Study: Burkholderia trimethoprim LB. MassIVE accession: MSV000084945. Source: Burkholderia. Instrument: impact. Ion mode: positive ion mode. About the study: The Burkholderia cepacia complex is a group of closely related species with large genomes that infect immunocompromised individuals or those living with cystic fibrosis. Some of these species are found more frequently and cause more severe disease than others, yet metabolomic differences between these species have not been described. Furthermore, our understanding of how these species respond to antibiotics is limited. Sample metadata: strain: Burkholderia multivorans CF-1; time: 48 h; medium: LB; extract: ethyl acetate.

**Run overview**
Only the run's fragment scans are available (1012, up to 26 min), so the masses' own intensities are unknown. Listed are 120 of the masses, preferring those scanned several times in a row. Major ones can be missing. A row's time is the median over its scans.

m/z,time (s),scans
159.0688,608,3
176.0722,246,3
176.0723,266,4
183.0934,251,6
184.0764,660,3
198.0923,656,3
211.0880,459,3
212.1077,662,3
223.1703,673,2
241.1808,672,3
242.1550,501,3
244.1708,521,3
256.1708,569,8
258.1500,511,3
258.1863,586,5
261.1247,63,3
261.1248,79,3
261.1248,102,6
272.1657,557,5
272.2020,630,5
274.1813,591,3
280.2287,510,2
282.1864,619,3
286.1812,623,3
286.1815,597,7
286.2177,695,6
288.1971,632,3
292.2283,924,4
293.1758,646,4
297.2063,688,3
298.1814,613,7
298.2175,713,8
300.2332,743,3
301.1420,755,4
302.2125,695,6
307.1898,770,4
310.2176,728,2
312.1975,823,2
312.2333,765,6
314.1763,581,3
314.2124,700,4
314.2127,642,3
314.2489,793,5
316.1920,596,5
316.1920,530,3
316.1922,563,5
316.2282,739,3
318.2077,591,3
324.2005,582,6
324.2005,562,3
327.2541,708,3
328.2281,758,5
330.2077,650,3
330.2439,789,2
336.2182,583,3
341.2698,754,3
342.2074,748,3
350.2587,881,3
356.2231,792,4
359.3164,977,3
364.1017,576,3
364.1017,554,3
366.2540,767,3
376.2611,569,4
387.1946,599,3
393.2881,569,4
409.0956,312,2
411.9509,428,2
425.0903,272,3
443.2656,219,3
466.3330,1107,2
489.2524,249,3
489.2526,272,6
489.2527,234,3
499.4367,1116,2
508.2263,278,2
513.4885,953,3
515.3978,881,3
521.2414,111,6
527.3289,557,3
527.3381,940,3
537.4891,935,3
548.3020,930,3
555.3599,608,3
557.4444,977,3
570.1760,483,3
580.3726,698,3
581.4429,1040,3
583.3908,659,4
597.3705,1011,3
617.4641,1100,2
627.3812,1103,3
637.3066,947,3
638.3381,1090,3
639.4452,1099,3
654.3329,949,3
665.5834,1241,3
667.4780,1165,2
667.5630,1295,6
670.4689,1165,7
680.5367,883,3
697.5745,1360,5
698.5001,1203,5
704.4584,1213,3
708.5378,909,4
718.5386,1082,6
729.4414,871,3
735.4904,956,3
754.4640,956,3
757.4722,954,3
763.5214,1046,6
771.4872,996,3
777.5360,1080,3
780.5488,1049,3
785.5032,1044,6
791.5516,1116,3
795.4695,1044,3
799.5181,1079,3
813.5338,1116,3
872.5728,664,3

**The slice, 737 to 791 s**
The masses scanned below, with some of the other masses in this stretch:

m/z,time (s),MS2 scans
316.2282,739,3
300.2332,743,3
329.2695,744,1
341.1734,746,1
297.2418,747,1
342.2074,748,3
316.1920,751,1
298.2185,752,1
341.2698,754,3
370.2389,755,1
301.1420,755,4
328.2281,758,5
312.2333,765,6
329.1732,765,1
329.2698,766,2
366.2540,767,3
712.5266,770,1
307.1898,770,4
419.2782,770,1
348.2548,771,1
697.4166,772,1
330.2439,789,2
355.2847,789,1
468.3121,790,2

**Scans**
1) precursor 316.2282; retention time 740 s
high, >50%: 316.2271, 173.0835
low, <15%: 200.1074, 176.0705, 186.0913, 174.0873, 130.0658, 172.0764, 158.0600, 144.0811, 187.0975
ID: C20H30NO2+; most likely C20H29NO2 as [M+H]+. No structure assigned. Likely class: Quinolines and derivatives.
Structure candidates for C20H29NO2 [M+H]+, most likely first:
- 2-decyl-1-hydroxy-3-methylquinolin-4-one, CCCCCCCCCCc1c(C)c(=O)c2ccccc2n1O: 0.25
- 3-decyl-1-hydroxy-2-methylquinolin-4-one, CCCCCCCCCCc1c(C)n(O)c2ccccc2c1=O: 0.07
- 1-methoxy-3-methyl-2-nonylquinolin-4-one, CCCCCCCCCc1c(C)c(=O)c2ccccc2n1OC: 0.06
- other: 0.62
Peak formulas, by exact mass:
- 130.0658 = C9H8N+
- 144.0811 = C10H10N+
- 158.0600 = C10H8NO+
- 172.0764 = C11H10NO+
- 173.0835 = C11H11NO+•
- 176.0705 = C10H10NO2+
- 186.0913 = C12H12NO+
- 200.1074 = C13H14NO+
- 316.2271 = C20H30NO2+ precursor

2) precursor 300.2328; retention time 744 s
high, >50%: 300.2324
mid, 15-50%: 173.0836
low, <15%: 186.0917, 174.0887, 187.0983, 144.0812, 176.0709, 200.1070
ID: C20H30NO+; most likely C20H29NO as [M+H]+. No structure assigned. Likely class: Quinolines and derivatives.
Structure candidates for C20H29NO [M+H]+, most likely first:
- 2-decyl-3-methyl-1H-quinolin-4-one, CCCCCCCCCCc1[nH]c2ccccc2c(=O)c1C (in silico): 0.19
- 2-Undecyl-4(1H)-quinolinone, CCCCCCCCCCCc1cc(=O)c2ccccc2[nH]1: 0.04
- CCCCCCCCCCc1cc(OC)c2ccccc2n1: 0.04
- 2-(6,7-dimethyloctyl)-3-methyl-1H-quinolin-4-one, Cc1c(CCCCCC(C)C(C)C)[nH]c2ccccc2c1=O: 0.04
- 1-methyl-2-n-decylquinolin-4(1h)-one, CCCCCCCCCCc1cc(=O)c2ccccc2n1C: 0.03
- other: 0.66
Peak formulas, by exact mass:
- 144.0812 = C10H10N+
- 173.0836 = C11H11NO+•
- 186.0917 = C12H12NO+
- 187.0983 = C12H13NO+•
- 200.1070 = C13H14NO+
- 300.2324 = C20H30NO+ precursor

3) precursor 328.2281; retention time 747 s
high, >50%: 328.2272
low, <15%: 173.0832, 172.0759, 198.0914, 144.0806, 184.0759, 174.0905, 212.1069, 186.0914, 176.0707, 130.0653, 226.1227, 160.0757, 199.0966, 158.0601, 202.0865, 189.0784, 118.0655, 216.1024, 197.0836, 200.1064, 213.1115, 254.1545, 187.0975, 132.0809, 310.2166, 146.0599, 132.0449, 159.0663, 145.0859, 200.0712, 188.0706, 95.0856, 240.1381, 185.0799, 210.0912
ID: C21H30NO2+ fits the precursor's mass; [M+H]+ of C21H29NO2. Structure not assigned.
Peak formulas, by exact mass:
- 95.0856 = C7H11+
- 118.0655 = C8H8N+
- 130.0653 = C9H8N+
- 132.0449 = C8H6NO+
- 132.0809 = C9H10N+
- 144.0806 = C10H10N+
- 146.0599 = C9H8NO+
- 158.0601 = C10H8NO+
- 160.0757 = C10H10NO+
- 172.0759 = C11H10NO+
- 173.0832 = C11H11NO+•
- 174.0905 = C11H12NO+
- 176.0707 = C10H10NO2+
- 184.0759 = C12H10NO+
- 186.0914 = C12H12NO+
- 188.0706 = C11H10NO2+
- 189.0784 = C11H11NO2+•
- 197.0836 = C13H11NO+•
- 198.0914 = C13H12NO+
- 200.0712 = C12H10NO2+
- 200.1064 = C13H14NO+
- 202.0865 = C12H12NO2+
- 212.1069 = C14H14NO+
- 216.1024 = C13H14NO2+
- 226.1227 = C15H16NO+
- 240.1381 = C16H18NO+ (loss of C5H12O)
- 254.1545 = C17H20NO+ (loss of C4H10O)
- 310.2166 = C21H28NO+ (loss of H2O)
- 328.2272 = C21H30NO2+ precursor

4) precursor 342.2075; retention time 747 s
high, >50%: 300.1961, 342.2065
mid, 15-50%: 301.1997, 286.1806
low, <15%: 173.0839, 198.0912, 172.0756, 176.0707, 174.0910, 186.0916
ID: Composition C21H28NO3+; not identified further. Likely class: Quinolines and derivatives.
Peak formulas, by exact mass:
- 172.0756 = C11H10NO+
- 174.0910 = C11H12NO+
- 176.0707 = C10H10NO2+
- 186.0916 = C12H12NO+
- 198.0912 = C13H12NO+
- 286.1806 = C18H24NO2+ (loss of C3H4O)
- 300.1961 = C19H26NO2+ (loss of C2H2O)
- 342.2065 = C21H28NO3+ precursor

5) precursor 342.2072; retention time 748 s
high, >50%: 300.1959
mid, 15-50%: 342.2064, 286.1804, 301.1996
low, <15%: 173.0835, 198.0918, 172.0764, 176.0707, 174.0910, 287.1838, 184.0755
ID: Composition C21H28NO3+; not identified further. Likely class: Quinolines and derivatives.
Peak formulas, by exact mass:
- 172.0764 = C11H10NO+
- 174.0910 = C11H12NO+
- 176.0707 = C10H10NO2+
- 184.0755 = C12H10NO+
- 198.0918 = C13H12NO+
- 286.1804 = C18H24NO2+ (loss of C3H4O)
- 300.1959 = C19H26NO2+ (loss of C2H2O)
- 342.2064 = C21H28NO3+ precursor

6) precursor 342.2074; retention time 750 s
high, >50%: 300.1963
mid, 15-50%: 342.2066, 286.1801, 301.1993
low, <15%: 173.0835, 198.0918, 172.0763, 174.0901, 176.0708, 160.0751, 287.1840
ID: Composition C21H28NO3+; not identified further. Likely class: Quinolines and derivatives.
Peak formulas, by exact mass:
- 160.0751 = C10H10NO+
- 172.0763 = C11H10NO+
- 173.0835 = C11H11NO+•
- 176.0708 = C10H10NO2+
- 198.0918 = C13H12NO+
- 286.1801 = C18H24NO2+ (loss of C3H4O)
- 300.1963 = C19H26NO2+ (loss of C2H2O)
- 342.2066 = C21H28NO3+ precursor

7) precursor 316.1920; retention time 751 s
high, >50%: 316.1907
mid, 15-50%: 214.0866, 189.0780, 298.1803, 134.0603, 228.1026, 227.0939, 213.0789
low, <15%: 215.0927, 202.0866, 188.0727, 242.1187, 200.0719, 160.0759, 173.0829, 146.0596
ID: C19H26NO3+; most likely C19H25NO3 as [M+H]+. No structure assigned. Likely class: Quinolines and derivatives.
Peak formulas, by exact mass:
- 134.0603 = C8H8NO+
- 146.0596 = C9H8NO+
- 160.0759 = C10H10NO+
- 173.0829 = C11H11NO+•
- 189.0780 = C11H11NO2+•
- 200.0719 = C12H10NO2+
- 202.0866 = C12H12NO2+
- 213.0789 = C13H11NO2+•
- 214.0866 = C13H12NO2+
- 227.0939 = C14H13NO2+•
- 228.1026 = C14H14NO2+ (loss of C5H12O)
- 242.1187 = C15H16NO2+ (loss of C4H10O)
- 298.1803 = C19H24NO2+ (loss of H2O)
- 316.1907 = C19H26NO3+ precursor

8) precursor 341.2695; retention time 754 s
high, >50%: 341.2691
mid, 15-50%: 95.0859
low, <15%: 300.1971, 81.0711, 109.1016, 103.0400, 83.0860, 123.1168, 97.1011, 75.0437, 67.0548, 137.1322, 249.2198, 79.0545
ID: Composition C20H37O4+; not identified further.
Structure candidates for C20H38O5 [M+H-H2O]+, most likely first:
- (2-formyloxy-3-hydroxypropyl) hexadecanoate, CCCCCCCCCCCCCCCC(=O)OCC(CO)OC=O: 0.07
- (3-formyloxy-2-hydroxypropyl) hexadecanoate, CCCCCCCCCCCCCCCC(=O)OCC(O)COC=O: 0.03
- other: 0.90
Peak formulas, by exact mass:
- 67.0548 = C5H7+
- 75.0437 = C3H7O2+
- 79.0545 = C6H7+
- 81.0711 = C6H9+
- 83.0860 = C6H11+
- 95.0859 = C7H11+
- 97.1011 = C7H13+
- 103.0400 = C4H7O3+
- 109.1016 = C8H13+
- 123.1168 = C9H15+
- 137.1322 = C10H17+
- 341.2691 = C20H37O4+ precursor

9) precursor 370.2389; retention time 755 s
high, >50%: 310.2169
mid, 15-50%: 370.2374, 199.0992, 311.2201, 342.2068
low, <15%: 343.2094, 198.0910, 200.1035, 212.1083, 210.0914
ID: Composition C23H32NO3+; not identified further.
Structure candidates for C23H31NO3 [M+H]+, most likely first:
- Norgestimate, C#CC1(OC(C)=O)CCC2C3CCC4=CC(=NO)CCC4C3CCC21CC: 0.13
- other: 0.87
Peak formulas, by exact mass:
- 198.0910 = C13H12NO+
- 199.0992 = C13H13NO+•
- 210.0914 = C14H12NO+
- 212.1083 = C14H14NO+
- 310.2169 = C21H28NO+ (loss of C2H4O2)
- 342.2068 = C21H28NO3+ (loss of C2H4)
- 370.2374 = C23H32NO3+ precursor

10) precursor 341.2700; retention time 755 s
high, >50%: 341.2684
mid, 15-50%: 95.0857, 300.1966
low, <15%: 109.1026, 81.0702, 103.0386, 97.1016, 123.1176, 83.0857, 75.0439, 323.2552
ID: Composition C20H37O4+; not identified further.
Structure candidates for C20H38O5 [M+H-H2O]+, most likely first:
- (2-formyloxy-3-hydroxypropyl) hexadecanoate, CCCCCCCCCCCCCCCC(=O)OCC(CO)OC=O: 0.07
- (3-formyloxy-2-hydroxypropyl) hexadecanoate, CCCCCCCCCCCCCCCC(=O)OCC(O)COC=O: 0.03
- other: 0.90
Peak formulas, by exact mass:
- 75.0439 = C3H7O2+
- 81.0702 = C6H9+
- 83.0857 = C6H11+
- 95.0857 = C7H11+
- 97.1016 = C7H13+
- 103.0386 = C4H7O3+
- 123.1176 = C9H15+
- 341.2684 = C20H37O4+ precursor

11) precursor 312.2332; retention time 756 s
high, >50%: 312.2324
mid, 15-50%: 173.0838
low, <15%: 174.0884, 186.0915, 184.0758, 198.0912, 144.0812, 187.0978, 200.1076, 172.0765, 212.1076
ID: [M+H]+ of C21H29NO; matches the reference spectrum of CCCCCCCCC=CCc1[nH]c2ccccc2c(=O)c1C. Branching and double-bond position are not determined by this spectrum.
Peak formulas, by exact mass:
- 144.0812 = C10H10N+
- 172.0765 = C11H10NO+
- 173.0838 = C11H11NO+•
- 184.0758 = C12H10NO+
- 186.0915 = C12H12NO+
- 198.0912 = C13H12NO+
- 200.1076 = C13H14NO+
- 212.1076 = C14H14NO+
- 312.2324 = C21H30NO+ precursor

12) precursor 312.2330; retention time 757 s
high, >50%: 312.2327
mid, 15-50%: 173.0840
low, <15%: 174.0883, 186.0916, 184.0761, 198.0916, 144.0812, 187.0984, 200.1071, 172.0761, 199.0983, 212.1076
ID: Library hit: CCCCCCCCC=CCc1[nH]c2ccccc2c(=O)c1C; C21H29NO; [M+H]+. The spectrum does not place double bonds or branches.
Peak formulas, by exact mass:
- 144.0812 = C10H10N+
- 172.0761 = C11H10NO+
- 173.0840 = C11H11NO+•
- 184.0761 = C12H10NO+
- 186.0916 = C12H12NO+
- 198.0916 = C13H12NO+
- 200.1071 = C13H14NO+
- 212.1076 = C14H14NO+
- 312.2327 = C21H30NO+ precursor

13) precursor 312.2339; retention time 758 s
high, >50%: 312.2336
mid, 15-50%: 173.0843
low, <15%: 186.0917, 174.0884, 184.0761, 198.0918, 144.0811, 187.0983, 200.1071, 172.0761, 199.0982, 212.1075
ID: [M+H]+ of C21H29NO; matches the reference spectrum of c1(C)c(CC=CCCCCCCCC)[nH]c2ccccc2c1=O. Chain isomers are possible.
Peak formulas, by exact mass:
- 144.0811 = C10H10N+
- 172.0761 = C11H10NO+
- 173.0843 = C11H11NO+•
- 184.0761 = C12H10NO+
- 186.0917 = C12H12NO+
- 198.0918 = C13H12NO+
- 200.1071 = C13H14NO+
- 212.1075 = C14H14NO+
- 312.2336 = C21H30NO+ precursor

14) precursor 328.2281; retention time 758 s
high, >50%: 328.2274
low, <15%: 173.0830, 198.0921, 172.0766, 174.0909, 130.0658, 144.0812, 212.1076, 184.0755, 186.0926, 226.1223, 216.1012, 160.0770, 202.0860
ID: Formula C21H29NO2 ([M+H]+), rings plus double bonds: 8. No structure assigned.
Peak formulas, by exact mass:
- 130.0658 = C9H8N+
- 144.0812 = C10H10N+
- 160.0770 = C10H10NO+
- 172.0766 = C11H10NO+
- 173.0830 = C11H11NO+•
- 174.0909 = C11H12NO+
- 184.0755 = C12H10NO+
- 186.0926 = C12H12NO+
- 198.0921 = C13H12NO+
- 202.0860 = C12H12NO2+
- 212.1076 = C14H14NO+
- 216.1012 = C13H14NO2+
- 226.1223 = C15H16NO+
- 328.2274 = C21H30NO2+ precursor

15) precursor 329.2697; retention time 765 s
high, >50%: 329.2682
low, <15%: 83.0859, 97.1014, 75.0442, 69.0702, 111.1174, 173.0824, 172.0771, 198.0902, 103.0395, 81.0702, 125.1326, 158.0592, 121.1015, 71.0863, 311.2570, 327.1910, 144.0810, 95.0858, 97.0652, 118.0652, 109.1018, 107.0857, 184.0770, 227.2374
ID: Composition C19H37O4+; not identified further.
Peak formulas, by exact mass:
- 69.0702 = C5H9+
- 71.0863 = C5H11+
- 75.0442 = C3H7O2+
- 81.0702 = C6H9+
- 83.0859 = C6H11+
- 95.0858 = C7H11+
- 97.0652 = C6H9O+
- 97.1014 = C7H13+
- 103.0395 = C4H7O3+
- 107.0857 = C8H11+
- 109.1018 = C8H13+
- 111.1174 = C8H15+
- 121.1015 = C9H13+
- 125.1326 = C9H17+
- 173.0824 = C8H13O4+
- 227.2374 = C15H31O+
- 311.2570 = C19H35O3+ (loss of H2O)
- 329.2682 = C19H37O4+ precursor

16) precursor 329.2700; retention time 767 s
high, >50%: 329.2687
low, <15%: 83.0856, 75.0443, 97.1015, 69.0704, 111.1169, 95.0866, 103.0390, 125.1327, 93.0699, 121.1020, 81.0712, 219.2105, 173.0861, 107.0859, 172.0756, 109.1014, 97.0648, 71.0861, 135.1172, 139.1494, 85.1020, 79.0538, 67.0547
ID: Composition C19H37O4+; not identified further.
Peak formulas, by exact mass:
- 67.0547 = C5H7+
- 69.0704 = C5H9+
- 71.0861 = C5H11+
- 75.0443 = C3H7O2+
- 79.0538 = C6H7+
- 81.0712 = C6H9+
- 83.0856 = C6H11+
- 85.1020 = C6H13+
- 93.0699 = C7H9+
- 95.0866 = C7H11+
- 97.0648 = C6H9O+
- 97.1015 = C7H13+
- 103.0390 = C4H7O3+
- 107.0859 = C8H11+
- 109.1014 = C8H13+
- 111.1169 = C8H15+
- 121.1020 = C9H13+
- 125.1327 = C9H17+
- 135.1172 = C10H15+
- 139.1494 = C10H19+
- 219.2105 = C16H27+
- 329.2687 = C19H37O4+ precursor

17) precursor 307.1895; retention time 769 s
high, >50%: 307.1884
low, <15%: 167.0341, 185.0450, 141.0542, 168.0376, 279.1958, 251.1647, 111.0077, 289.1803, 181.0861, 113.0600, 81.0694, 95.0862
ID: Low-mass fragments fit 111.0077 C5H3O3+, 81.0694 C6H9+. No confident formula. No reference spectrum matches.

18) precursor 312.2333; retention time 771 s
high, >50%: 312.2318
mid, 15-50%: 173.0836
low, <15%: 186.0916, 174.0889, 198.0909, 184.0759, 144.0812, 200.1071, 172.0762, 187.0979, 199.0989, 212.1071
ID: Level 2: C21H29NO | [M+H]+ | CCCCCCCCC=CCc1[nH]c2ccccc2c(=O)c1C Chain isomers are possible.
Peak formulas, by exact mass:
- 144.0812 = C10H10N+
- 172.0762 = C11H10NO+
- 173.0836 = C11H11NO+•
- 184.0759 = C12H10NO+
- 186.0916 = C12H12NO+
- 198.0909 = C13H12NO+
- 200.1071 = C13H14NO+
- 212.1071 = C14H14NO+
- 312.2318 = C21H30NO+ precursor

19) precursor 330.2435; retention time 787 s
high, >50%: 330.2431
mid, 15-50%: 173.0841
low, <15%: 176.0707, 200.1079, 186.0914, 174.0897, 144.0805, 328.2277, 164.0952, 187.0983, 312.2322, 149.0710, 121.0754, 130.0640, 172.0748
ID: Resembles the [M+H]+ spectrum of a known compound (CCCCCCCCCc1c(C)c(O)c2ccccc2[n+]1[O-], m/z 302.2115); the precursor differs by +C2H4. Likely C21H31NO2, observed as [M+H]+. Treat the relationship as a lead only.
Peak formulas, by exact mass:
- 144.0805 = C10H10N+
- 172.0748 = C11H10NO+
- 173.0841 = C11H11NO+•
- 176.0707 = C10H10NO2+
- 186.0914 = C12H12NO+
- 200.1079 = C13H14NO+
- 312.2322 = C21H30NO+ (loss of H2O)
- 330.2431 = C21H32NO2+ precursor

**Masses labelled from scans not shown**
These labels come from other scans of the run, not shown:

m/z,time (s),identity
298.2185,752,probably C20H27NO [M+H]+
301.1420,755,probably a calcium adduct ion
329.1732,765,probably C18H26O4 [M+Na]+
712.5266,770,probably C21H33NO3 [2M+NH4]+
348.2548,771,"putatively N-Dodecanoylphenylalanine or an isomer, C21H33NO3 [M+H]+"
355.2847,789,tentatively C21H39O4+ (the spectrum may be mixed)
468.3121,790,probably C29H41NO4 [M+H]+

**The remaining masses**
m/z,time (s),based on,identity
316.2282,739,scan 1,probably C20H29NO2 [M+H]+
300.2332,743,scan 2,probably C20H29NO [M+H]+
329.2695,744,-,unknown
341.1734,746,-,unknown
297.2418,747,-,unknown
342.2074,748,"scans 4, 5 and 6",C21H28NO3+
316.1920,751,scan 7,probably C19H25NO3 [M+H]+
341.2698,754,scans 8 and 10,C20H37O4+
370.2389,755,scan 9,C23H32NO3+
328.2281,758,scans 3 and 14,probably C21H29NO2 [M+H]+
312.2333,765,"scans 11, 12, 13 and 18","putatively CCCCCCCCC=CCc1[nH]c2ccccc2c(=O)c1C or an isomer, C21H29NO [M+H]+"
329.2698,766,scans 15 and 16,C19H37O4+
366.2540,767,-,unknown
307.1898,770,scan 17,unknown
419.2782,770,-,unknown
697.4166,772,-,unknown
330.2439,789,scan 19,probably C21H31NO2 [M+H]+